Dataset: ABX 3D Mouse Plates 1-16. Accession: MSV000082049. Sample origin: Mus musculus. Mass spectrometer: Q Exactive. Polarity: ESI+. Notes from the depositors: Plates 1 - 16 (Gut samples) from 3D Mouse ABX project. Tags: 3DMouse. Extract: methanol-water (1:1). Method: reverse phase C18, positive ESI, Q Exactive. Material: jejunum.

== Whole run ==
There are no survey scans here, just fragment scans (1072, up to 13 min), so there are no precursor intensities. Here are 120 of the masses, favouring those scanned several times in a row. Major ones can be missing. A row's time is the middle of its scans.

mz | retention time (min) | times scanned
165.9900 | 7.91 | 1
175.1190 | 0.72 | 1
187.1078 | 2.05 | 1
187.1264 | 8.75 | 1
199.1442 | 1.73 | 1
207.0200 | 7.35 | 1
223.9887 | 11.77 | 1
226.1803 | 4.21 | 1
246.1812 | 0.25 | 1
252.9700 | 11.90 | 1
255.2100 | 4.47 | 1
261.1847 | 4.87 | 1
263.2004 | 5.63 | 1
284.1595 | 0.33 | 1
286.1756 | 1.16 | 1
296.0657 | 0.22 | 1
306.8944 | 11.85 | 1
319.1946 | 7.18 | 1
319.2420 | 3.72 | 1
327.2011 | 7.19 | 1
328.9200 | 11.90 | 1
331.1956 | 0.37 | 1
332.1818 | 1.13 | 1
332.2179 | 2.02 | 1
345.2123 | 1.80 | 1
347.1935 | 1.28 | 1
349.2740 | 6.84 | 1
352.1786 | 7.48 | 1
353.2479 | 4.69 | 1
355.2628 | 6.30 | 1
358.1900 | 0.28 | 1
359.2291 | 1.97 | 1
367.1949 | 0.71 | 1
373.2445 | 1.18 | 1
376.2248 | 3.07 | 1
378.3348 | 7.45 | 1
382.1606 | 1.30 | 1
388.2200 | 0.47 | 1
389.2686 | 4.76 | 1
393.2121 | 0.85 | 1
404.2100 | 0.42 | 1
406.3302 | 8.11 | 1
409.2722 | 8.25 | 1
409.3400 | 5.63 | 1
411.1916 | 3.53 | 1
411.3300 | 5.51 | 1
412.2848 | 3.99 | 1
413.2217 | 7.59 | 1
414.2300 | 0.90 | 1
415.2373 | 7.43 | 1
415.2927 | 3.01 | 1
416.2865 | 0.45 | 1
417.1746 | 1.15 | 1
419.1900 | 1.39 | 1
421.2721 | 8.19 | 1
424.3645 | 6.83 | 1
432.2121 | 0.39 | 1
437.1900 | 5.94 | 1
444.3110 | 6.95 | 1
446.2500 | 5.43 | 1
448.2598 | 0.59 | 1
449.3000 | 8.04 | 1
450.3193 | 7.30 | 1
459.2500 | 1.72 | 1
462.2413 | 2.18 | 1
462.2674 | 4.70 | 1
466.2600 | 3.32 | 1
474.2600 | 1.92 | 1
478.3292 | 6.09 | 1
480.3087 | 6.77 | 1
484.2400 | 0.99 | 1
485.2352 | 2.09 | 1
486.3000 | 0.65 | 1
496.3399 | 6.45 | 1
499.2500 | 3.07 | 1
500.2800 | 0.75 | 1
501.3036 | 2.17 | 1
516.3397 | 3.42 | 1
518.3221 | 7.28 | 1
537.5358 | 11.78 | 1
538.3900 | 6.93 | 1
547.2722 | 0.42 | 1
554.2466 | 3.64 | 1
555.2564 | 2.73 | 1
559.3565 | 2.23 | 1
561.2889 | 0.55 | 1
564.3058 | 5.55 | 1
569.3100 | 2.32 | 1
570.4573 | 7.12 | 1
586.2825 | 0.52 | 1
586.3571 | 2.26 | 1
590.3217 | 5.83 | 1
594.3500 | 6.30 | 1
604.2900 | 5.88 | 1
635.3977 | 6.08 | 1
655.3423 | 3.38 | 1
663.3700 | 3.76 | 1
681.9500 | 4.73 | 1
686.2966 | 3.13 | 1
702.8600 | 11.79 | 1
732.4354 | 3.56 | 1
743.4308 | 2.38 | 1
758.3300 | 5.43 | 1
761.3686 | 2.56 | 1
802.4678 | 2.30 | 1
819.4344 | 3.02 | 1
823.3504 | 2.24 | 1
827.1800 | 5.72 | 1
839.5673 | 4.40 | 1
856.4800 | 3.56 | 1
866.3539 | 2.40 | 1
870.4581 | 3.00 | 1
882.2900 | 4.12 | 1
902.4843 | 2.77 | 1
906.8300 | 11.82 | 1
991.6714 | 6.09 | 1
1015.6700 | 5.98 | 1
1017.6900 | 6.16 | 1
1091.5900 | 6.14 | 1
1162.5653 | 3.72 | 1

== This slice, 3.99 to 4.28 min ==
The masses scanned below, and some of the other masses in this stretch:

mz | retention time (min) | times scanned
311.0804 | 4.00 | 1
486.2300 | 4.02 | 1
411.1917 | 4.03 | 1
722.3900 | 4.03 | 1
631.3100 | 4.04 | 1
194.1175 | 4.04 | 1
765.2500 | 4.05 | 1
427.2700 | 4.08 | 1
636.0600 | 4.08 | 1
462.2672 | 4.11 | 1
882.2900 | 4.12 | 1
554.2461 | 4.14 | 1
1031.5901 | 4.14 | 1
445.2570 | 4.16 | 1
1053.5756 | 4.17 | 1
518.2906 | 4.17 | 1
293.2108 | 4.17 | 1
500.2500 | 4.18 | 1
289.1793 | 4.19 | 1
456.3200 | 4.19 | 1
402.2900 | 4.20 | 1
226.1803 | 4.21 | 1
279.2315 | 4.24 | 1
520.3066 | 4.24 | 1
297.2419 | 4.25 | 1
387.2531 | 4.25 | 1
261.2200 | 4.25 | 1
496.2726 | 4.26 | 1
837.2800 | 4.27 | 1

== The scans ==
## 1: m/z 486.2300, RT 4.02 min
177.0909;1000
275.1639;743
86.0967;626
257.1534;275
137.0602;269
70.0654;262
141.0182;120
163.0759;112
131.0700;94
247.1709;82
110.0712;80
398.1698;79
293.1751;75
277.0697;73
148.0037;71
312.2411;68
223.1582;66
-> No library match. No confident formula. Small ions: 137.0602 C8H9O2+, 110.0712 C5H8N3+, 86.0967 C5H12N+, 70.0654 C4H8N+.

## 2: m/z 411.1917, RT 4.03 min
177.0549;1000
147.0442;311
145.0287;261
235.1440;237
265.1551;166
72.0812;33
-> [M+H]+ of C23H26N2O5, probably COc1cc(C=CC(=O)NCCCCNC(=O)C=Cc2ccc(O)cc2)ccc1O. Confidence 0.72. Class: Cinnamic acids and derivatives.
Candidates for C23H26N2O5 [M+H]+, with the chance of each: COc1cc(C=CC(=O)NCCCCNC(=O)C=Cc2ccc(O)cc2)ccc1O 72% | Coumaroyl feruloylputrescine, COc1cc(C=CC(=O)N(CCCCN)C(=O)C=Cc2ccc(O)cc2)ccc1O 4% | other 24%
Assigned peaks: 145.0287 C9H5O2+ | 147.0442 C9H7O2+ coumaroyl acylium | 177.0549 C10H9O3+ feruloyl acylium | 235.1440 C13H19N2O2+ (piece *NCCCCNC(=O)C=Cc1ccc(O)cc1) | 265.1551 C14H21N2O3+

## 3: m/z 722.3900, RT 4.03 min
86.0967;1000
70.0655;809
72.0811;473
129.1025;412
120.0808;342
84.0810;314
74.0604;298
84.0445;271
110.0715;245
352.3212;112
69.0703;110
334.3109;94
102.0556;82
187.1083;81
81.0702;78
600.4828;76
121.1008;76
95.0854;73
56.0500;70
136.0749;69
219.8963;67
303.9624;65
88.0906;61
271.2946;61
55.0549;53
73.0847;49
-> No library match. No confident formula. Small ions: 121.1008 C9H13+, 120.0808 C8H10N+, 110.0715 C5H8N3+, 102.0556 C4H8NO2+, 95.0854 C7H11+, 86.0967 C5H12N+, 84.0810 C5H10N+, 84.0445 C4H6NO+, 81.0702 C6H9+, 74.0604 C3H8NO+, 72.0811 C4H10N+, 70.0655 C4H8N+, 69.0703 C5H9+, 56.0500 C3H6N+, 55.0549 C4H7+.

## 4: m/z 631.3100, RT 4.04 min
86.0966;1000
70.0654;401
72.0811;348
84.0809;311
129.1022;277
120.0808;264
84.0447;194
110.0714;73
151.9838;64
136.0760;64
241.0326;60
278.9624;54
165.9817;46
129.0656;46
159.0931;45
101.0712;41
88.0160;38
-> Ion formula probably C30H51N2O8S2+. Confidence 0.83. Class: Steroids and steroid derivatives. A better scan would help confirm this.
Assigned peaks: 70.0654 C4H8N+ | 72.0811 C4H10N+ | 84.0447 C4H6NO+ | 84.0809 C5H10N+ | 86.0966 C5H12N+ | 101.0712 C4H9N2O+ | 120.0808 C8H10N+ | 129.0656 C5H9N2O2+ | 136.0760 C8H10NO+ | 151.9838 C3H6NO2S2+ | 278.9624 C8H7O7S2+

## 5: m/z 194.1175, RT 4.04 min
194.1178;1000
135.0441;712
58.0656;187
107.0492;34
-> Tentatively (4-carboxyphenyl)methyl-trimethylazanium, C[N+](C)(C)Cc1ccc(C(=O)O)cc1 (C11H16NO2, [M]+). Confidence 0.58.
Candidates for C11H16NO2 [M]+, with the chance of each: (4-carboxyphenyl)methyl-trimethylazanium, C[N+](C)(C)Cc1ccc(C(=O)O)cc1 58% | (3-carboxyphenyl)methyl-trimethylazanium, C[N+](C)(C)Cc1cccc(C(=O)O)c1 6% | other 36%
Assigned peaks: 58.0656 C3H8N+ | 107.0492 C7H7O+ | 135.0441 C8H7O2+ | 194.1178 precursor

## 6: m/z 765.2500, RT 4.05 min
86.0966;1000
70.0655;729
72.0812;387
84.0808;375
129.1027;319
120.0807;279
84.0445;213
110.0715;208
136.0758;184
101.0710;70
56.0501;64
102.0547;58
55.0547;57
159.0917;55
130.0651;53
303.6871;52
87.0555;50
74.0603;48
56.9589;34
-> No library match. No confident formula. Small ions: 159.0917 C10H11N2+, 136.0758 C8H10NO+, 130.0651 C9H8N+, 120.0807 C8H10N+, 110.0715 C5H8N3+, 102.0547 C4H8NO2+, 101.0710 C4H9N2O+, 87.0555 C3H7N2O+, 86.0966 C5H12N+, 84.0808 C5H10N+, 84.0445 C4H6NO+, 72.0812 C4H10N+, 70.0655 C4H8N+, 56.0501 C3H6N+, 55.0547 C4H7+.

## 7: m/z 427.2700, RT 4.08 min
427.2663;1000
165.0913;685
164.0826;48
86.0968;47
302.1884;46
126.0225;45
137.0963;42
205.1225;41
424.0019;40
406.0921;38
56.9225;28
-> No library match. Tentative formulas, best first: C24H35N4O3+, score 0.34. Small ions: 137.0963 C9H13O+, 86.0968 C5H12N+.

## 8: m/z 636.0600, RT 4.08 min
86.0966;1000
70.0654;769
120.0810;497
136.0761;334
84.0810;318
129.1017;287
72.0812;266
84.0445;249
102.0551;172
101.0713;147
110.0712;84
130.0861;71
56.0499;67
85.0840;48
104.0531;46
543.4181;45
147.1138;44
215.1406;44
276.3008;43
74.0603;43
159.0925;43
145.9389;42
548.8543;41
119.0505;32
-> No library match. No confident formula. Small ions: 136.0761 C8H10NO+, 120.0810 C8H10N+, 110.0712 C5H8N3+, 102.0551 C4H8NO2+, 101.0713 C4H9N2O+, 86.0966 C5H12N+, 84.0810 C5H10N+, 84.0445 C4H6NO+, 72.0812 C4H10N+, 70.0654 C4H8N+, 56.0499 C3H6N+.

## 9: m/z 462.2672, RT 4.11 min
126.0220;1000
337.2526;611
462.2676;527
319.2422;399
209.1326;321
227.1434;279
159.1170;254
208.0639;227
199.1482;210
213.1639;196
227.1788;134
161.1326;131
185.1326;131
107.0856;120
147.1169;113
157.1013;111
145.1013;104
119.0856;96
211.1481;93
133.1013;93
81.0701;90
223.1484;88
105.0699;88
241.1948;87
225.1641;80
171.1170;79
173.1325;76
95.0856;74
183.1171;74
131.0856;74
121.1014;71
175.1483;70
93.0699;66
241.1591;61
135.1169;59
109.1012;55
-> Ion formula probably C26H40NO4S+. Confidence 0.64.
Assigned peaks: 81.0701 C6H9+ | 93.0699 C7H9+ | 95.0856 C7H11+ | 105.0699 C8H9+ | 107.0856 C8H11+ | 109.1012 C8H13+ | 119.0856 C9H11+ | 121.1014 C9H13+ | 126.0220 C2H8NO3S+ | 131.0856 C10H11+ | 133.1013 C10H13+ | 135.1169 C10H15+ | 145.1013 C11H13+ | 147.1169 C11H15+ | 157.1013 C12H13+ | 159.1170 C12H15+ | 161.1326 C12H17+ | 171.1170 C13H15+ | 173.1325 C13H17+ | 175.1483 C13H19+ | 183.1171 C14H15+ | 185.1326 C14H17+ | 199.1482 C15H19+ | 208.0639 C7H14NO4S+ | 209.1326 C16H17+ | 211.1481 C16H19+ | 213.1639 C16H21+ | 223.1484 C17H19+ | 225.1641 C17H21+ | 227.1434 C16H19O+ | 227.1788 C17H23+ | 241.1591 C17H21O+ | 241.1948 C18H25+ | 319.2422 C24H31+ | 337.2526 C24H33O+ | 462.2676 precursor

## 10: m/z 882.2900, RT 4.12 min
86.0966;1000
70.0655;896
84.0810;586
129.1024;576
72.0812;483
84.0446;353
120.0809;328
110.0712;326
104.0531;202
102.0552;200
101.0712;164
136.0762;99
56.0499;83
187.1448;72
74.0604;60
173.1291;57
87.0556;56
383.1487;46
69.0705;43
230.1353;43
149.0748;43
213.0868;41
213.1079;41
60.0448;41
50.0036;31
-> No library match. No confident formula. Small ions: 136.0762 C8H10NO+, 120.0809 C8H10N+, 110.0712 C5H8N3+, 102.0552 C4H8NO2+, 101.0712 C4H9N2O+, 87.0556 C3H7N2O+, 86.0966 C5H12N+, 84.0810 C5H10N+, 84.0446 C4H6NO+, 74.0604 C3H8NO+, 72.0812 C4H10N+, 70.0655 C4H8N+, 56.0499 C3H6N+.

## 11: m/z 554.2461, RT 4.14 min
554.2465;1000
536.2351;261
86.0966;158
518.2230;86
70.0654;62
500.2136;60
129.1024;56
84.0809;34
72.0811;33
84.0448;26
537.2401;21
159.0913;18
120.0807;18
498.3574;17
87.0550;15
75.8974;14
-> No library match. Tentative formulas, best first: C24H36N5O10+, score 0.23. Losses from the precursor: H2O to 536.2351, 3 H2O to 500.2136. Small ions: 159.0913 C10H11N2+, 120.0807 C8H10N+, 87.0550 C3H7N2O+, 86.0966 C5H12N+, 84.0809 C5H10N+, 84.0448 C4H6NO+, 72.0811 C4H10N+, 70.0654 C4H8N+.

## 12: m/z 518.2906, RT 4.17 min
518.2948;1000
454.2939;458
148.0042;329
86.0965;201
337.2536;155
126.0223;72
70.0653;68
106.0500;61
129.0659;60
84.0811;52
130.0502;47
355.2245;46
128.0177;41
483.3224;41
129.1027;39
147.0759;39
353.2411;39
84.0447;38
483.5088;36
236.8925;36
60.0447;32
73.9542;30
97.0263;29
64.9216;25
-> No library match. No confident formula. Small ions: 147.0759 C5H11N2O3+, 130.0502 C5H8NO3+, 129.0659 C5H9N2O2+, 106.0500 C3H8NO3+, 86.0965 C5H12N+, 84.0811 C5H10N+, 84.0447 C4H6NO+, 70.0653 C4H8N+, 60.0447 C2H6NO+.

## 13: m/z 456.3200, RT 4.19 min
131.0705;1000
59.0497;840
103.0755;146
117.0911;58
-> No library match. No confident formula. Small ions: 131.0705 C6H11O3+, 117.0911 C6H13O2+, 103.0755 C5H11O2+, 59.0497 C3H7O+.

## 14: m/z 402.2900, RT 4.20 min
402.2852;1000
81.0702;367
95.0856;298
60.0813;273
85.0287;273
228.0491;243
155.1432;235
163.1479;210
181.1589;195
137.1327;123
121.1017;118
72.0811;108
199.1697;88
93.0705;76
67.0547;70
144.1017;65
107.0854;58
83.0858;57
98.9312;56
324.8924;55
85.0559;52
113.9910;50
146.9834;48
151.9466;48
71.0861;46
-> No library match. No confident formula. Small ions: 163.1479 C12H19+, 155.1432 C10H19O+, 137.1327 C10H17+, 121.1017 C9H13+, 107.0854 C8H11+, 95.0856 C7H11+, 93.0705 C7H9+, 85.0287 C4H5O2+, 83.0858 C6H11+, 81.0702 C6H9+, 72.0811 C4H10N+, 71.0861 C5H11+, 67.0547 C5H7+, 60.0813 C3H10N+.

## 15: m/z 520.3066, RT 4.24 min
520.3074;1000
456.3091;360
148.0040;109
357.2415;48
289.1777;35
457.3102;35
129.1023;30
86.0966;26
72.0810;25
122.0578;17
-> C27H47NNaO5S+; most likely C27H47NO5S as [M+Na]+. No structure assigned. Confidence 0.75. Class: Steroids and steroid derivatives.
Assigned peaks: 72.0810 C4H10N+ | 86.0966 C5H12N+ | 122.0578 C5H9NNaO+ | 289.1777 C16H26NaO3+ | 357.2415 C21H34NaO3+ | 456.3091 C26H43NNaO4+ | 520.3074 precursor

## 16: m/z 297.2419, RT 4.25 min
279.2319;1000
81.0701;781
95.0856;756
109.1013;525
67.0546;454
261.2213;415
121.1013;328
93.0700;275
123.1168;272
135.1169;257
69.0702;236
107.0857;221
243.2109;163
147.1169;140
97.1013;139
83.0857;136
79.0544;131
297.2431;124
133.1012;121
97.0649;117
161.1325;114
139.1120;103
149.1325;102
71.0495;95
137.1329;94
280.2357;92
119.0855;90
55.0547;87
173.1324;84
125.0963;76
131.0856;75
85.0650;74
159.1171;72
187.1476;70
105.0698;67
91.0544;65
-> Tentatively the lipid FA 18:1;O2 (C18H34O4, [M+H-H2O]+). Confidence 0.55.
Assigned peaks: 55.0547 C4H7+ | 67.0546 C5H7+ | 69.0702 C5H9+ | 71.0495 C4H7O+ | 79.0544 C6H7+ | 81.0701 C6H9+ | 83.0857 C6H11+ | 85.0650 C5H9O+ | 91.0544 C7H7+ | 93.0700 C7H9+ | 95.0856 C7H11+ | 97.0649 C6H9O+ | 97.1013 C7H13+ | 105.0698 C8H9+ | 107.0857 C8H11+ | 109.1013 C8H13+ | 119.0855 C9H11+ | 121.1013 C9H13+ | 123.1168 C9H15+ | 125.0963 C8H13O+ | 131.0856 C10H11+ | 133.1012 C10H13+ | 135.1169 C10H15+ | 137.1329 C10H17+ | 139.1120 C9H15O+ | 147.1169 C11H15+ | 149.1325 C11H17+ | 159.1171 C12H15+ | 161.1325 C12H17+ | 243.2109 C18H27+ | 261.2213 C18H29O+ | 279.2319 C18H31O2+ | 297.2431 precursor

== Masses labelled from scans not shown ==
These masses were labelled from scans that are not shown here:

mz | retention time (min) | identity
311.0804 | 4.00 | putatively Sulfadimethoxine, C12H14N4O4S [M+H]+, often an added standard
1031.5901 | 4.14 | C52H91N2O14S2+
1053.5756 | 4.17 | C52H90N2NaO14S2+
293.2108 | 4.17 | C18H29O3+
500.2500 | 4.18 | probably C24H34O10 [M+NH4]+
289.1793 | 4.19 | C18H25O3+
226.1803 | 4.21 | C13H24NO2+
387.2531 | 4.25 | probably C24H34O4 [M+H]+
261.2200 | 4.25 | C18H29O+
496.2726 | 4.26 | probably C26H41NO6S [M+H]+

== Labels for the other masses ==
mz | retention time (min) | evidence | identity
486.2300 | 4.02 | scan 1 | unassigned
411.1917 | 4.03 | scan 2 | likely COc1cc(C=CC(=O)NCCCCNC(=O)C=Cc2ccc(O)cc2)ccc1O, C23H26N2O5 [M+H]+
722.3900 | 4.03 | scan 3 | unassigned
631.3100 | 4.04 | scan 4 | tentatively C30H51N2O8S2+
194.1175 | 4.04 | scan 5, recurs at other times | tentatively (4-carboxyphenyl)methyl-trimethylazanium, C11H16NO2 [M]+, usually a lab contaminant (perhaps background, or a peak's tail)
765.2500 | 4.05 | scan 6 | unassigned
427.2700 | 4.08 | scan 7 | unassigned
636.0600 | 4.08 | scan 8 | unassigned
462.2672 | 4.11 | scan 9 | tentatively C26H40NO4S+
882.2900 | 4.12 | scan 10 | unassigned
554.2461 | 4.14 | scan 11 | unassigned
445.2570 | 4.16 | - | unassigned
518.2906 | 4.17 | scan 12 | unassigned
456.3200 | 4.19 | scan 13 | unassigned
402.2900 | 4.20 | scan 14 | unassigned
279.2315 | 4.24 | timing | probably [M+H-2H2O]+ of the molecule that gives 297.2419 (tentatively FA 18:1;O2)
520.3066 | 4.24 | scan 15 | probably C27H47NO5S [M+Na]+
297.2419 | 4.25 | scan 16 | tentatively FA 18:1;O2, C18H34O4 [M+H-H2O]+
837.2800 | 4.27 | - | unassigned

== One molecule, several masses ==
- At 4.25 min, 2 masses probably come from one molecule, tentatively FA 18:1;O2 (C18H34O4): 297.2419 [M+H-H2O]+ and 279.2315 [M+H-2H2O]+.